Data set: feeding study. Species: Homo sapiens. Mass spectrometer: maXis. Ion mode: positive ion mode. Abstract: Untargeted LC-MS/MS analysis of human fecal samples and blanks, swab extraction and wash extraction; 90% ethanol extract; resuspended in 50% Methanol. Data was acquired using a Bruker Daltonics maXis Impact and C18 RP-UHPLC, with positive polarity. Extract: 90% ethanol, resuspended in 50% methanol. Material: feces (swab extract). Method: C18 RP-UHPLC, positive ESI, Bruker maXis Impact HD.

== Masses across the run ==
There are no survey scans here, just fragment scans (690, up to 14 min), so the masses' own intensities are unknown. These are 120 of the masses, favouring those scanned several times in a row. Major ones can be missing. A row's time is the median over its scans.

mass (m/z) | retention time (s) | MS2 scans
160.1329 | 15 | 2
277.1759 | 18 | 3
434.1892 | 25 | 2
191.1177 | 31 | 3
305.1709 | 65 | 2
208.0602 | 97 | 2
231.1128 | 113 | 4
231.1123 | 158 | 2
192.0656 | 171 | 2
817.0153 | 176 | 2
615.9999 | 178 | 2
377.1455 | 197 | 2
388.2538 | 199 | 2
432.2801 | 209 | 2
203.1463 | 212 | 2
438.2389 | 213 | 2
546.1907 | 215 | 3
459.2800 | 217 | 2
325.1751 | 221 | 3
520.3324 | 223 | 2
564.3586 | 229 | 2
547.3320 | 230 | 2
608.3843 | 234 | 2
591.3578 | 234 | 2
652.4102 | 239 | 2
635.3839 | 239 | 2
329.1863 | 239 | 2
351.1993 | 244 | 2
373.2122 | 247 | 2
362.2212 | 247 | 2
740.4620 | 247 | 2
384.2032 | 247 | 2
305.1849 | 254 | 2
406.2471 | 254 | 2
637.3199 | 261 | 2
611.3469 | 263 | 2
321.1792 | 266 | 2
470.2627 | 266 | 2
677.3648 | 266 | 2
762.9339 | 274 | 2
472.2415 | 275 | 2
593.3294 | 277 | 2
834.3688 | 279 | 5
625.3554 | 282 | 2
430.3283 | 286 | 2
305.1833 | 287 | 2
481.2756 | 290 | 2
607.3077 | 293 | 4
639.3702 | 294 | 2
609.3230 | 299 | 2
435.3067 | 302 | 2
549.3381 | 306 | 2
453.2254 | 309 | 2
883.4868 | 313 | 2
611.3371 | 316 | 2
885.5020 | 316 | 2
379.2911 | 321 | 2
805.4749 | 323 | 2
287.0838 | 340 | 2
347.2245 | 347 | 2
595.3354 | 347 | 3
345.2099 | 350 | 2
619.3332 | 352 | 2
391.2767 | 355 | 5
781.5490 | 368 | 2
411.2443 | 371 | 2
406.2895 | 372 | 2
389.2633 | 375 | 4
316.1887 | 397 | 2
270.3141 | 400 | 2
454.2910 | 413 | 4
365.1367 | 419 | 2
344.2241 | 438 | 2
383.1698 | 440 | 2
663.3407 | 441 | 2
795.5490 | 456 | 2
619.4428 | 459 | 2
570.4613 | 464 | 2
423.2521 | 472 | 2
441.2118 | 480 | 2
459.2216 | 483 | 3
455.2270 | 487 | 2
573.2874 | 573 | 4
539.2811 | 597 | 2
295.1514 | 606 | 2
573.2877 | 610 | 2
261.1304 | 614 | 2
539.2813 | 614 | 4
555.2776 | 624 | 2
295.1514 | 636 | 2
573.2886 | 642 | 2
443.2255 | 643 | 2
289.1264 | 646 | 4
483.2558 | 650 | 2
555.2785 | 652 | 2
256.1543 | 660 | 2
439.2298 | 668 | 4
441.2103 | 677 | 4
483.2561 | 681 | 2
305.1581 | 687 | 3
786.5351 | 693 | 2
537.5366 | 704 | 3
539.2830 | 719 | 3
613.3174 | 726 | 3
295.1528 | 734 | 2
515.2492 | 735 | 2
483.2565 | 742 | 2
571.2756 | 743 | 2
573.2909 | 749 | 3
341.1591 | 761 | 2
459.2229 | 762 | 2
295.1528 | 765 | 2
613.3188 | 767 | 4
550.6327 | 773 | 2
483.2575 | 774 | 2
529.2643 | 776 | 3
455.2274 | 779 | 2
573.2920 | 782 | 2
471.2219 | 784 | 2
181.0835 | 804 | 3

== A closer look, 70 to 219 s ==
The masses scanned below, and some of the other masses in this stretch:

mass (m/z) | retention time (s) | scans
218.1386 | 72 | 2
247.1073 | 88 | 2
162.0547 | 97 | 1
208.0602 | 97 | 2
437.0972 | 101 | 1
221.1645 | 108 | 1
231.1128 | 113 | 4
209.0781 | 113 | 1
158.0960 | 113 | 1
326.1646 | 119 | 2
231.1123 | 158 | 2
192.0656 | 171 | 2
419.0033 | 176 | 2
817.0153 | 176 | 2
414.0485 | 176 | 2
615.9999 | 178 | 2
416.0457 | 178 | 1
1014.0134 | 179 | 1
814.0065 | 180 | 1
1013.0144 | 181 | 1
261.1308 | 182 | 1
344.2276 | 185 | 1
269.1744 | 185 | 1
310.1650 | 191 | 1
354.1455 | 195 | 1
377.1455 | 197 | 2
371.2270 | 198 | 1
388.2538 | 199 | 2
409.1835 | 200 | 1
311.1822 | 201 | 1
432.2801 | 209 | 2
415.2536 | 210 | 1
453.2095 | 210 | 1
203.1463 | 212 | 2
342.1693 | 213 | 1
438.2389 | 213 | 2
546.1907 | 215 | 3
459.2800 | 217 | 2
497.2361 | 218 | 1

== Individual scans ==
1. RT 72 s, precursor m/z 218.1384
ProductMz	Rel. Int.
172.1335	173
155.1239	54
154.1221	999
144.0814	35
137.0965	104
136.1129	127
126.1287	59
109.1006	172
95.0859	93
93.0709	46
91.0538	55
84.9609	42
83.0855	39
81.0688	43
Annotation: Ion formula C10H20NO4+; adduct and structure open. Likely class: Carboxylic acids and derivatives.
Fragment ions: 91.0538: C7H7+ | 95.0859: C7H11+ loss of C3H9NO4 | 109.1006: C8H13+ loss of C2H7NO4 | 136.1129: C9H14N+ | 137.0965: C9H13O+ | 154.1221: C9H16NO+ loss of CH2O2 + H2O | 172.1335: C9H18NO2+ loss of CH2O2

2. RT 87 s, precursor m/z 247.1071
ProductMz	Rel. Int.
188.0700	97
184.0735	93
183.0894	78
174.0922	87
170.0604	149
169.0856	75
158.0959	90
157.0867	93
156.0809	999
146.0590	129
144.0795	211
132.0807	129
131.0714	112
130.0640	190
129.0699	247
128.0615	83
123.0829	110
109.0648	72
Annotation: Likely formula C13H14N2O3 ([M+H]+, ion C13H15N2O3+).
Chance of each structure for C13H14N2O3 [M+H]+: 38% O=C(O)C1Cc2c([nH]c3ccccc23)C(CO)N1 | 4% 3-(2-acetyl-1H-indol-3-yl)-2-aminopropanoic acid, CC(=O)c1[nH]c2ccccc2c1CC(N)C(=O)O | 3% 3-(3-acetylindol-3-yl)-2-aminopropanoic acid, CC(=O)C1(CC(N)C(=O)O)C=Nc2ccccc21 | 55% none of these
Fragment ions: 109.0648: C7H9O+ loss of C6H6N2O2 | 129.0699: C10H9+ loss of C3H6N2O3 | 132.0807: C9H10N+ loss of C4H5NO3 | 146.0590: C9H8NO+ loss of C4H7NO2 | 156.0809: C11H10N+ loss of C2H5NO3 | 158.0959: C11H12N+ loss of C2H3NO3 | 169.0856: C9H13O3+ loss of C4H2N2 | 170.0604: C11H8NO+ loss of C2H7NO2 | 188.0700: C11H10NO2+ loss of C2H5NO

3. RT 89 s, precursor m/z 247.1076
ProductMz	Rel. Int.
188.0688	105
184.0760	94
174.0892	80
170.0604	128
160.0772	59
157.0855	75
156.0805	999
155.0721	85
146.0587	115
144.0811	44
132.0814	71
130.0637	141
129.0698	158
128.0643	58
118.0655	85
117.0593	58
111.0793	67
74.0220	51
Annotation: Likely formula C13H14N2O3 ([M+H]+, ion C13H15N2O3+).
Chance of each structure for C13H14N2O3 [M+H]+: 38% O=C(O)C1Cc2c([nH]c3ccccc23)C(CO)N1 | 4% 3-(2-acetyl-1H-indol-3-yl)-2-aminopropanoic acid, CC(=O)c1[nH]c2ccccc2c1CC(N)C(=O)O | 3% 3-(3-acetylindol-3-yl)-2-aminopropanoic acid, CC(=O)C1(CC(N)C(=O)O)C=Nc2ccccc21 | 55% none of these
Fragment ions: 118.0655: C8H8N+ loss of C5H7NO3 | 129.0698: C10H9+ loss of C3H6N2O3 | 132.0814: C9H10N+ loss of C4H5NO3 | 144.0811: C10H10N+ loss of C3H5NO3 | 156.0805: C11H10N+ loss of C2H5NO3 | 170.0604: C11H8NO+ loss of C2H7NO2 | 184.0760: C12H10NO+ loss of CH5NO2

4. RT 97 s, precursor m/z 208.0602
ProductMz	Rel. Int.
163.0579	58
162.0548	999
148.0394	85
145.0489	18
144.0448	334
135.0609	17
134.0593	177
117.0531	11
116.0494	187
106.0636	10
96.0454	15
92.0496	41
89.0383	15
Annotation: Likely formula C10H9NO4 ([M+H]+, ion C10H10NO4+). Likely class: Indoles and derivatives.
Chance of each structure for C10H9NO4 [M+H]+: 14% 2-(7-hydroxy-2-oxo-1,3-dihydroindol-3-yl)acetic acid, O=C(O)CC1C(=O)Nc2c(O)cccc21 | 5% 2-(6-hydroxy-2-oxo-1,3-dihydroindol-3-yl)acetic acid, O=C(O)CC1C(=O)Nc2cc(O)ccc21 | 3% 2-(5-hydroxy-2-oxo-1,3-dihydroindol-3-yl)acetic acid, O=C(O)CC1C(=O)Nc2ccc(O)cc21 (in silico) | 78% none of these
Fragment ions: 92.0496: C6H6N+ loss of C4H4O4 | 116.0494: C8H6N+ loss of C2H4O4 | 134.0593: C8H8NO+ loss of C2H2O3 | 144.0448: C9H6NO+ loss of CH2O2 + H2O | 148.0394: C8H6NO2+ loss of C2H4O2 | 162.0548: C9H8NO2+ loss of CH2O2

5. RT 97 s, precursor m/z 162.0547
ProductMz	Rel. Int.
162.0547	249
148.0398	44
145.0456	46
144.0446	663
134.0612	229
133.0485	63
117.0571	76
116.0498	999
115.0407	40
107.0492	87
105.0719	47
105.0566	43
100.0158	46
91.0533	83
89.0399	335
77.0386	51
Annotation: Ion formula C9H8NO2+; adduct and structure open. Likely class: Quinolines and derivatives. Possibly formed in the source.
Fragment ions: 77.0386: C6H5+ loss of C3H3NO2 | 91.0533: C7H7+ loss of C2HNO2 | 107.0492: C7H7O+ loss of C2HNO | 116.0498: C8H6N+ loss of CH2O2 | 144.0446: C9H6NO+ loss of H2O | 148.0398: C8H6NO2+ loss of CH2 | 162.0547: C9H8NO2+ precursor

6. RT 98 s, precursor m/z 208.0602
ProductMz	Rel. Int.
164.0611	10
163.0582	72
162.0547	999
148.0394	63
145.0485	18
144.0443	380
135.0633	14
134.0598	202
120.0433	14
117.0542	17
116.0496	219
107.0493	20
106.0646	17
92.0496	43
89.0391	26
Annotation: Likely formula C10H9NO4 ([M+H]+, ion C10H10NO4+). Likely class: Indoles and derivatives.
Chance of each structure for C10H9NO4 [M+H]+: 14% 2-(7-hydroxy-2-oxo-1,3-dihydroindol-3-yl)acetic acid, O=C(O)CC1C(=O)Nc2c(O)cccc21 | 5% 2-(6-hydroxy-2-oxo-1,3-dihydroindol-3-yl)acetic acid, O=C(O)CC1C(=O)Nc2cc(O)ccc21 | 3% 2-(5-hydroxy-2-oxo-1,3-dihydroindol-3-yl)acetic acid, O=C(O)CC1C(=O)Nc2ccc(O)cc21 (in silico) | 78% none of these
Fragment ions: 92.0496: C6H6N+ loss of C4H4O4 | 116.0496: C8H6N+ loss of C2H4O4 | 134.0598: C8H8NO+ loss of C2H2O3 | 144.0443: C9H6NO+ loss of CH2O2 + H2O | 148.0394: C8H6NO2+ loss of C2H4O2 | 162.0547: C9H8NO2+ loss of CH2O2

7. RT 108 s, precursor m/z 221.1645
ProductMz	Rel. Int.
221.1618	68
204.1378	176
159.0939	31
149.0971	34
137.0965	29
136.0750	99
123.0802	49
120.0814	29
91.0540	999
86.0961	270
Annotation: Likely formula C13H20N2O ([M+H]+, ion C13H21N2O+). Likely class: Benzene and substituted derivatives.
Chance of each structure for C13H20N2O [M+H]+: 22% N-(5-aminopentyl)-2-phenylacetamide, NCCCCCNC(=O)Cc1ccccc1 (in silico) | 78% none of these
Fragment ions: 86.0961: C5H12N+ loss of C8H9NO | 91.0540: C7H7+ loss of C6H14N2O | 136.0750: C8H10NO+ loss of C5H11N | 204.1378: C13H18NO+ loss of NH3

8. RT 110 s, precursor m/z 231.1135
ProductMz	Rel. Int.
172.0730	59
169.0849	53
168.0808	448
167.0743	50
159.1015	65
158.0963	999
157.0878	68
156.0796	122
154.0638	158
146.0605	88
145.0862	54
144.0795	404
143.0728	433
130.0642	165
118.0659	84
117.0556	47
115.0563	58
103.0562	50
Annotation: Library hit: Tetrahydroharman-3-carboxylic acid; C13H14N2O2; [M+H]+; c12[nH]c3ccccc3c1CC(C(=O)O)NC2C. Compound class: Alkaloids and derivatives > Harmala alkaloids.
Fragment ions: 118.0659: C8H8N+ loss of C5H7NO2 | 130.0642: C9H8N+ indolylmethyl (quinolinium) | 143.0728: C10H9N+• | 146.0605: C9H8NO+ loss of C4H7NO | 156.0796: C11H10N+ loss of C2H5NO2 | 158.0963: C11H12N+ loss of C2H3NO2 | 168.0808: C12H10N+ loss of CH5NO2

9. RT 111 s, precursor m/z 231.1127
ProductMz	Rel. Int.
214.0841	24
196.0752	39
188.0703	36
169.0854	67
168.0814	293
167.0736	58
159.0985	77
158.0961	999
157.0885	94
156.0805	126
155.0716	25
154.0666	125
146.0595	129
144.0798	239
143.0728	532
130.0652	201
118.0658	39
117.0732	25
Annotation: Level 2: Tetrahydroharman-3-carboxylic acid | C13H14N2O2 | [M+H]+ | CC1NC(C(=O)O)Cc2c1[nH]c1ccccc21 A positional isomer or stereoisomer could give the same spectrum. Belongs to Alkaloids and derivatives / Harmala alkaloids.
Fragment ions: 118.0658: C8H8N+ loss of C5H7NO2 | 130.0652: C9H8N+ indolylmethyl (quinolinium) | 143.0728: C10H9N+• | 144.0798: C10H10N+ loss of C3H5NO2 | 146.0595: C9H8NO+ loss of C4H7NO | 156.0805: C11H10N+ loss of C2H5NO2 | 158.0961: C11H12N+ loss of C2H3NO2 | 168.0814: C12H10N+ loss of CH5NO2 | 188.0703: C11H10NO2+ loss of C2H5N | 196.0752: C13H10NO+ loss of H2O + NH3

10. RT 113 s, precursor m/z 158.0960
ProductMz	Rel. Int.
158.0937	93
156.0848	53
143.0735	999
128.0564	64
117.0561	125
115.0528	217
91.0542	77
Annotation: Ion formula C11H12N+; adduct and structure open. Possibly formed in the source.
Fragment ions: 91.0542: C7H7+ loss of C4H5N | 143.0735: C10H9N+•

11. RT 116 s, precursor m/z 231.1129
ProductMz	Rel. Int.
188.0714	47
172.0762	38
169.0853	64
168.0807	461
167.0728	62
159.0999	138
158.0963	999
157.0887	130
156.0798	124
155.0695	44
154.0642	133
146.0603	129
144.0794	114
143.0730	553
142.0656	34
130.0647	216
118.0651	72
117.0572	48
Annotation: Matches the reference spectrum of Tetrahydroharman-3-carboxylic acid. Formula C13H14N2O2, ion [M+H]+, structure O=C(O)C1Cc2c([nH]c3ccccc23)C(C)N1. No standard was run, so an isomer is possible. (Alkaloids and derivatives / Harmala alkaloids).
Fragment ions: 118.0651: C8H8N+ loss of C5H7NO2 | 130.0647: C9H8N+ indolylmethyl (quinolinium) | 142.0656: C10H8N+ loss of C3H7NO2 | 143.0730: C10H9N+• | 146.0603: C9H8NO+ loss of C4H7NO | 154.0642: C11H8N+ loss of C2H7NO2 | 156.0798: C11H10N+ loss of C2H5NO2 | 157.0887: C11H11N+• | 158.0963: C11H12N+ loss of C2H3NO2 | 168.0807: C12H10N+ loss of CH5NO2 | 188.0714: C11H10NO2+ loss of C2H5N

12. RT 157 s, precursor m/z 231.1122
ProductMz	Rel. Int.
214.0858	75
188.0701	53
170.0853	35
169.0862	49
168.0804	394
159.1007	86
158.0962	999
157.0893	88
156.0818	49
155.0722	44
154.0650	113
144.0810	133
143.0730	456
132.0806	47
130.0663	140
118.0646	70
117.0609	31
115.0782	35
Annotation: [M+H]+, C13H14N2O2, c1ccc2[nH]c3c(c2c1)CC(C(=O)O)NC3C, Tetrahydroharman-3-carboxylic acid [level 2]. (Harmala alkaloids).
Fragment ions: 118.0646: C8H8N+ loss of C5H7NO2 | 143.0730: C10H9N+• | 144.0810: C10H10N+ loss of C3H5NO2 | 154.0650: C11H8N+ loss of C2H7NO2 | 158.0962: C11H12N+ loss of C2H3NO2 | 168.0804: C12H10N+ loss of CH5NO2 | 188.0701: C11H10NO2+ loss of C2H5N | 214.0858: C13H12NO2+ loss of NH3

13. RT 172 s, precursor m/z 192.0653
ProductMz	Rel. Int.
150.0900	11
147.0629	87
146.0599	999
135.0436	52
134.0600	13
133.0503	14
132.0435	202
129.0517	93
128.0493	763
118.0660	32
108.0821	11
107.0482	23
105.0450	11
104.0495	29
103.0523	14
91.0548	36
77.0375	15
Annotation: [M+H]+ of (2-oxo-2,3-dihydro-1H-indol-3-yl)acetic acid (C10H9NO3); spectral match. O=C(O)CC1C(O)=Nc2ccccc21. Compound class: Indoles and derivatives.
Fragment ions: 91.0548: C7H7+ benzyl/tropylium | 104.0495: C7H6N+ loss of C3H4O3 | 118.0660: C8H8N+ loss of C2H2O3 | 128.0493: C9H6N+ loss of CH2O2 + H2O | 132.0435: C8H6NO+ loss of C2H4O2 | 146.0599: C9H8NO+ loss of CH2O2

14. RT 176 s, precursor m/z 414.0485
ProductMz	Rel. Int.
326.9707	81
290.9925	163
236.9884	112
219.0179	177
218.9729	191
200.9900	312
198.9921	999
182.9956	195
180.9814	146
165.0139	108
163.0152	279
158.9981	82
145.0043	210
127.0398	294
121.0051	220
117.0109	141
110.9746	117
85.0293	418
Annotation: [M+NH4]+ of C12H19Cl3O8; a weak lead is Sucralose, OCC1OC(OC2(CCl)OC(CCl)C(O)C2O)C(O)C(O)C1Cl or something close to it. Another ion of the same compound would help confirm this.
Fragment ions: 85.0293: C4H5O2+ | 117.0109: C5H6ClO+ | 121.0051: C4H6ClO2+ | 145.0043: C6H6ClO2+ | 158.9981: C4H9Cl2O2+ | 163.0152: C6H8ClO3+ | 180.9814: C6H7Cl2O2+ | 198.9921: C6H9Cl2O3+ | 219.0179: C6H13Cl2O4+ loss of C6H10ClNO4

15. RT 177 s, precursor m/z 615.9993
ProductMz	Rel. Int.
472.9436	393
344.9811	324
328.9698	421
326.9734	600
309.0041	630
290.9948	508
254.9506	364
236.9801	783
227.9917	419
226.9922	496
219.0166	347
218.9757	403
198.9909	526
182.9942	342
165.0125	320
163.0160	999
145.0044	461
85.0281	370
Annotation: Small ions: 85.0281 C4H5O2+.

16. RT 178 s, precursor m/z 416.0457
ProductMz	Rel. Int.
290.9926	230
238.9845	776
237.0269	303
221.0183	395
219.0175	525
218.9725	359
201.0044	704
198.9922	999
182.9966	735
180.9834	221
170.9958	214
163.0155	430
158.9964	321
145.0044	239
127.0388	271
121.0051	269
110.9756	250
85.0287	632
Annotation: Small ions: 127.0388 C6H7O3+, 85.0287 C4H5O2+.

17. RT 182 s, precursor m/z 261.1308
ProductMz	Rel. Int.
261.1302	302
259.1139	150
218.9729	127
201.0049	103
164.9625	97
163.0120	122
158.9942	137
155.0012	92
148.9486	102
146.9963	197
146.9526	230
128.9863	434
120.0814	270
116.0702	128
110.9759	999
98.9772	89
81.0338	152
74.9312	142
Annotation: Small ions: 116.0702 C5H10NO2+, 81.0338 C5H5O+.

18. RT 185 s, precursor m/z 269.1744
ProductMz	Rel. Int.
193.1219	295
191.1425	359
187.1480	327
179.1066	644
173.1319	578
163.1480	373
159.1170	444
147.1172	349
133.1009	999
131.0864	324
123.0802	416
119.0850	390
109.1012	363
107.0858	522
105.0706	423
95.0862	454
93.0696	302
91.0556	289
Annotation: Ion formula C15H25O4+; adduct and structure open. Likely class: Prenol lipids.
Chance of each structure for C15H24O4 [M+H]+: 6% Deoxydihydro-artemisinin, CC1CCC2C(C)C(O)OC3OC4(C)CCC1C32O4 | 4% CC1CCC2C(C)COC3OC4(C)CCC1C32OO4 | 90% none of these
Fragment ions: 93.0696: C7H9+ loss of C8H16O4 | 95.0862: C7H11+ loss of C8H14O4 | 105.0706: C8H9+ loss of C7H16O4 | 107.0858: C8H11+ loss of C7H14O4 | 109.1012: C8H13+ loss of C7H12O4 | 119.0850: C9H11+ loss of C6H14O4 | 133.1009: C10H13+ loss of C5H12O4 | 147.1172: C11H15+ loss of C4H10O4 | 159.1170: C12H15+ | 163.1480: C12H19+ loss of C3H6O4 | 173.1319: C13H17+ | 179.1066: C11H15O2+ loss of C4H10O2 | 187.1480: C14H19+ | 191.1425: C13H19O+ loss of C2H6O3 | 193.1219: C12H17O2+ loss of C3H8O2

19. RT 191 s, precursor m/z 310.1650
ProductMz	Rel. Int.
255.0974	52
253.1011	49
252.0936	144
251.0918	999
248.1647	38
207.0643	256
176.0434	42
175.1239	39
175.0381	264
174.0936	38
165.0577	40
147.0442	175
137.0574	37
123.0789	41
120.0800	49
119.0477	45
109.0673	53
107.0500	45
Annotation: Best ion formula, uncertain: C16H24NO5+. This scan alone may not settle the call.
Fragment ions: 107.0500: C7H7O+ | 120.0800: C8H10N+ loss of C8H14O5 | 147.0442: C9H7O2+ loss of C7H17NO3 | 207.0643: C11H11O4+ loss of C5H13NO | 251.0918: C13H15O5+ loss of C3H9N

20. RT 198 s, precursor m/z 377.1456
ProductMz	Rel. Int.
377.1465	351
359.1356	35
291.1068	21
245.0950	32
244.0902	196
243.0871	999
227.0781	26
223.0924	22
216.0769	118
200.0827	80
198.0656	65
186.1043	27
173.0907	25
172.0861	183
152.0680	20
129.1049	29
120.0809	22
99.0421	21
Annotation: C17H20N4O6, [M+H]+: Riboflavin or an isomer (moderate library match). c1c(C)c(C)cc2c1nc1c(=O)[nH]c(=O)nc-1n2CC(O)C(O)C(O)CO. (Organoheterocyclic compounds / Pteridines and derivatives).
Fragment ions: 172.0861: C10H10N3+ | 198.0656: C11H8N3O+ loss of C6H13NO5 | 359.1356: C17H19N4O5+ loss of H2O | 377.1465: C17H21N4O6+ precursor

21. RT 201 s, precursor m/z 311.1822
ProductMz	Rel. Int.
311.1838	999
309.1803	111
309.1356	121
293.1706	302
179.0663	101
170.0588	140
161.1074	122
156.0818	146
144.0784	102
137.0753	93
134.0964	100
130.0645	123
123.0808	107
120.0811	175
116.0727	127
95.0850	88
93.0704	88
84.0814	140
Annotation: Neutral losses: H2O to 293.1706. Small ions: 130.0645 C9H8N+, 95.0850 C7H11+, 93.0704 C7H9+. Commonly read as 130.0645 (indole methylene), though other structures fit.

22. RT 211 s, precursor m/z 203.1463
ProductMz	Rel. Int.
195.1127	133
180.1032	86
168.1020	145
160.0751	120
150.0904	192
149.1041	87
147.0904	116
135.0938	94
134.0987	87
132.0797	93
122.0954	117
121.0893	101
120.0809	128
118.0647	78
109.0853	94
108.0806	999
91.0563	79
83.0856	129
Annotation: Small ions: 83.0856 C6H11+.

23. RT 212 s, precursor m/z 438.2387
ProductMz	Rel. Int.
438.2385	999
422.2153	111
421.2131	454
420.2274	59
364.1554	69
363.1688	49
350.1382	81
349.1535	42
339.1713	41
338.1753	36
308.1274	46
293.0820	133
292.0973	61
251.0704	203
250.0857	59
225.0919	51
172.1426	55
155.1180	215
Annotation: Level 3: C25H31N3O4 | [M+H]+ | Lunarine or isomer | C1=CC(=O)NCCCNCCCCNC(=O)C=CC23CCC(=O)CC2Oc2ccc1cc23. Class: Organoheterocyclic compounds / Coumarans.
Fragment ions: 155.1180: C8H15N2O+ | 251.0704: C16H11O3+ loss of C9H21N3O | 292.0973: C18H14NO3+ loss of C7H18N2O | 338.1753: C21H24NO3+ loss of C4H8N2O | 339.1713: C20H23N2O3+ loss of C5H9NO | 349.1535: C21H21N2O3+ loss of C4H11NO | 350.1382: C21H20NO4+ loss of C4H12N2 | 363.1688: C22H23N2O3+ loss of C3H9NO | 364.1554: C22H22NO4+ loss of C3H10N2 | 420.2274: C25H30N3O3+ loss of H2O | 421.2131: C25H29N2O4+ loss of NH3 | 438.2385: C25H32N3O4+ precursor

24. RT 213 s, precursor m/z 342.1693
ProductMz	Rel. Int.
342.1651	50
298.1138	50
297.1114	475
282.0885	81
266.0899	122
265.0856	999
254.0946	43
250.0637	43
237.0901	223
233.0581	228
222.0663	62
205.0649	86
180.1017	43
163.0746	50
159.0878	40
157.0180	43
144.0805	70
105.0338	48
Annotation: Likely formula C20H24NO4 ([M]+, ion C20H24NO4+). Likely class: Aporphines.
Chance of each structure: 19% Magnoflorine, COc1cc2c3c(c1[O-])-c1c(ccc(OC)c1O)CC3[N+](C)(C)CC2 as [M+H]+ | 4% COc1cc2c(cc1O)CC1c3c(cc(O)c(OC)c3-2)CC[N+]1(C)C as [M]+ | 4% CCN1CCc2cc(OC)c(O)c3c2C1Cc1cc(O)c(OC)cc1-3 as [M+H]+ | 3% CCN1CCc2cc(O)c(OC)c3c2C1Cc1cc(O)c(OC)cc1-3 as [M+H]+ | 3% COc1cc2c(cc1O)-c1c(O)c(OC)cc3c1C(C2)[N+](C)(C)CC3 as [M]+ (in silico) | 67% none of these
Fragment ions: 105.0338: C7H5O+ | 144.0805: C10H10N+ loss of C10H14O4 | 163.0746: C10H11O2+ loss of C10H13NO2 | 180.1017: C10H14NO2+ loss of C10H10O2 | 237.0901: C16H13O2+ loss of C4H11NO2 | 265.0856: C17H13O3+ | 297.1114: C18H17O4+ loss of C2H7N

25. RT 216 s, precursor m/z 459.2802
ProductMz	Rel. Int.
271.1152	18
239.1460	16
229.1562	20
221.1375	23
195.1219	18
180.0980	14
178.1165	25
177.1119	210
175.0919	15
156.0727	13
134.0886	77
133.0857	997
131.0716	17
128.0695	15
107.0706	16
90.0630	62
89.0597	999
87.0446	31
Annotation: [M+H]+ of C20H42O11. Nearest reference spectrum decaethylene glycol, OCCOCCOCCOCCOCCOCCOCCOCCOCCOCCO; the fit is partial, so an isomer is as likely. Class: Organic oxygen compounds > Organooxygen compounds.
Fragment ions: 87.0446: C4H7O2+ | 89.0597: C4H9O2+ | 107.0706: C4H11O3+ | 133.0857: C6H13O3+ | 177.1119: C8H17O4+ | 195.1219: C8H19O5+ | 221.1375: C10H21O5+

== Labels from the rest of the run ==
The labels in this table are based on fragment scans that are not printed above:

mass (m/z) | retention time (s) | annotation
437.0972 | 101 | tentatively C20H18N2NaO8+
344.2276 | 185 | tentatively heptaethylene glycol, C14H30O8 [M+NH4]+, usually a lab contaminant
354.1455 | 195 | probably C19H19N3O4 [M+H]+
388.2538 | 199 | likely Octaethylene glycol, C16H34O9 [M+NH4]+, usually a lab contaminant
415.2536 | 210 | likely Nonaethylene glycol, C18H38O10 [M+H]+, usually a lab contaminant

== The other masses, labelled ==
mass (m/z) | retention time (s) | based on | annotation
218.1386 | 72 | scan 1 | C10H20NO4+
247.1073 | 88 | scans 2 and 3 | probably C13H14N2O3 [M+H]+
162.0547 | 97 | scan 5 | C9H8NO2+
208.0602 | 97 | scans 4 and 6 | probably C10H9NO4 [M+H]+
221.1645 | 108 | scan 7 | probably C13H20N2O [M+H]+
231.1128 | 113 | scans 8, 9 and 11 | putatively Tetrahydroharman-3-carboxylic acid, C13H14N2O2 [M+H]+
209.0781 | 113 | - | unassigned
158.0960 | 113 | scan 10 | probably C11H12N+
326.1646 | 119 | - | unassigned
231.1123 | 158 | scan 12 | putatively Tetrahydroharman-3-carboxylic acid, C13H14N2O2 [M+H]+
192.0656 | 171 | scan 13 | putatively (2-oxo-2,3-dihydro-1H-indol-3-yl)acetic acid, C10H9NO3 [M+H]+
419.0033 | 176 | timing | probably [M+Na]+ of the molecule that gives 414.0485 (tentatively Sucralose or an isomer)
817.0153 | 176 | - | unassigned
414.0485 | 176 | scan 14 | tentatively Sucralose or an isomer, C12H19Cl3O8 [M+NH4]+
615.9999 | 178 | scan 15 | unassigned
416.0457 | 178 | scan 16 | unassigned
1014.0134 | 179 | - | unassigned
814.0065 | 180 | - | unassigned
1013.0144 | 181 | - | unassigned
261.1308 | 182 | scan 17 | unassigned
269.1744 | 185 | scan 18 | C15H25O4+
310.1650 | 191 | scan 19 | tentatively C16H24NO5+
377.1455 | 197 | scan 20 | tentatively Riboflavin or an isomer, C17H20N4O6 [M+H]+
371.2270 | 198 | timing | probably [M+H]+ of the molecule that gives 388.2538 (likely Octaethylene glycol), usually a lab contaminant
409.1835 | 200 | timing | probably [M+K]+ of the molecule that gives 388.2538 (likely Octaethylene glycol), usually a lab contaminant
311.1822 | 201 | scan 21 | unassigned
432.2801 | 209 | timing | probably [M+NH4]+ of the molecule that gives 415.2536 (likely Nonaethylene glycol), usually a lab contaminant
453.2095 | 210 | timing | probably [M+K]+ of the molecule that gives 415.2536 (likely Nonaethylene glycol), usually a lab contaminant
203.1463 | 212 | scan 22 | unassigned
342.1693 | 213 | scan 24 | probably C20H24NO4 [M]+
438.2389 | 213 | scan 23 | tentatively Lunarine or an isomer, C25H31N3O4 [M+H]+
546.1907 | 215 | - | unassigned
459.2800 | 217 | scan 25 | tentatively decaethylene glycol or an isomer, C20H42O11 [M+H]+, usually a lab contaminant
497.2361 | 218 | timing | probably [M+K]+ of the molecule that gives 459.2800 (tentatively decaethylene glycol or an isomer), usually a lab contaminant

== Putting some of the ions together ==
- At 176 s, 2 masses probably come from one molecule, tentatively Sucralose or an isomer (C12H19Cl3O8): 414.0485 [M+NH4]+ and 419.0033 [M+Na]+.
- At 199 s, 3 masses probably come from one molecule, likely Octaethylene glycol (C16H34O9), usually a lab contaminant: 388.2538 [M+NH4]+, 371.2270 [M+H]+ and 409.1835 [M+K]+.
- At 210 s, 3 masses probably come from one molecule, likely Nonaethylene glycol (C18H38O10), usually a lab contaminant: 415.2536 [M+H]+, 432.2801 [M+NH4]+ and 453.2095 [M+K]+.
- At 217 s, 2 masses probably come from one molecule, tentatively decaethylene glycol or an isomer (C20H42O11), usually a lab contaminant: 459.2800 [M+H]+ and 497.2361 [M+K]+.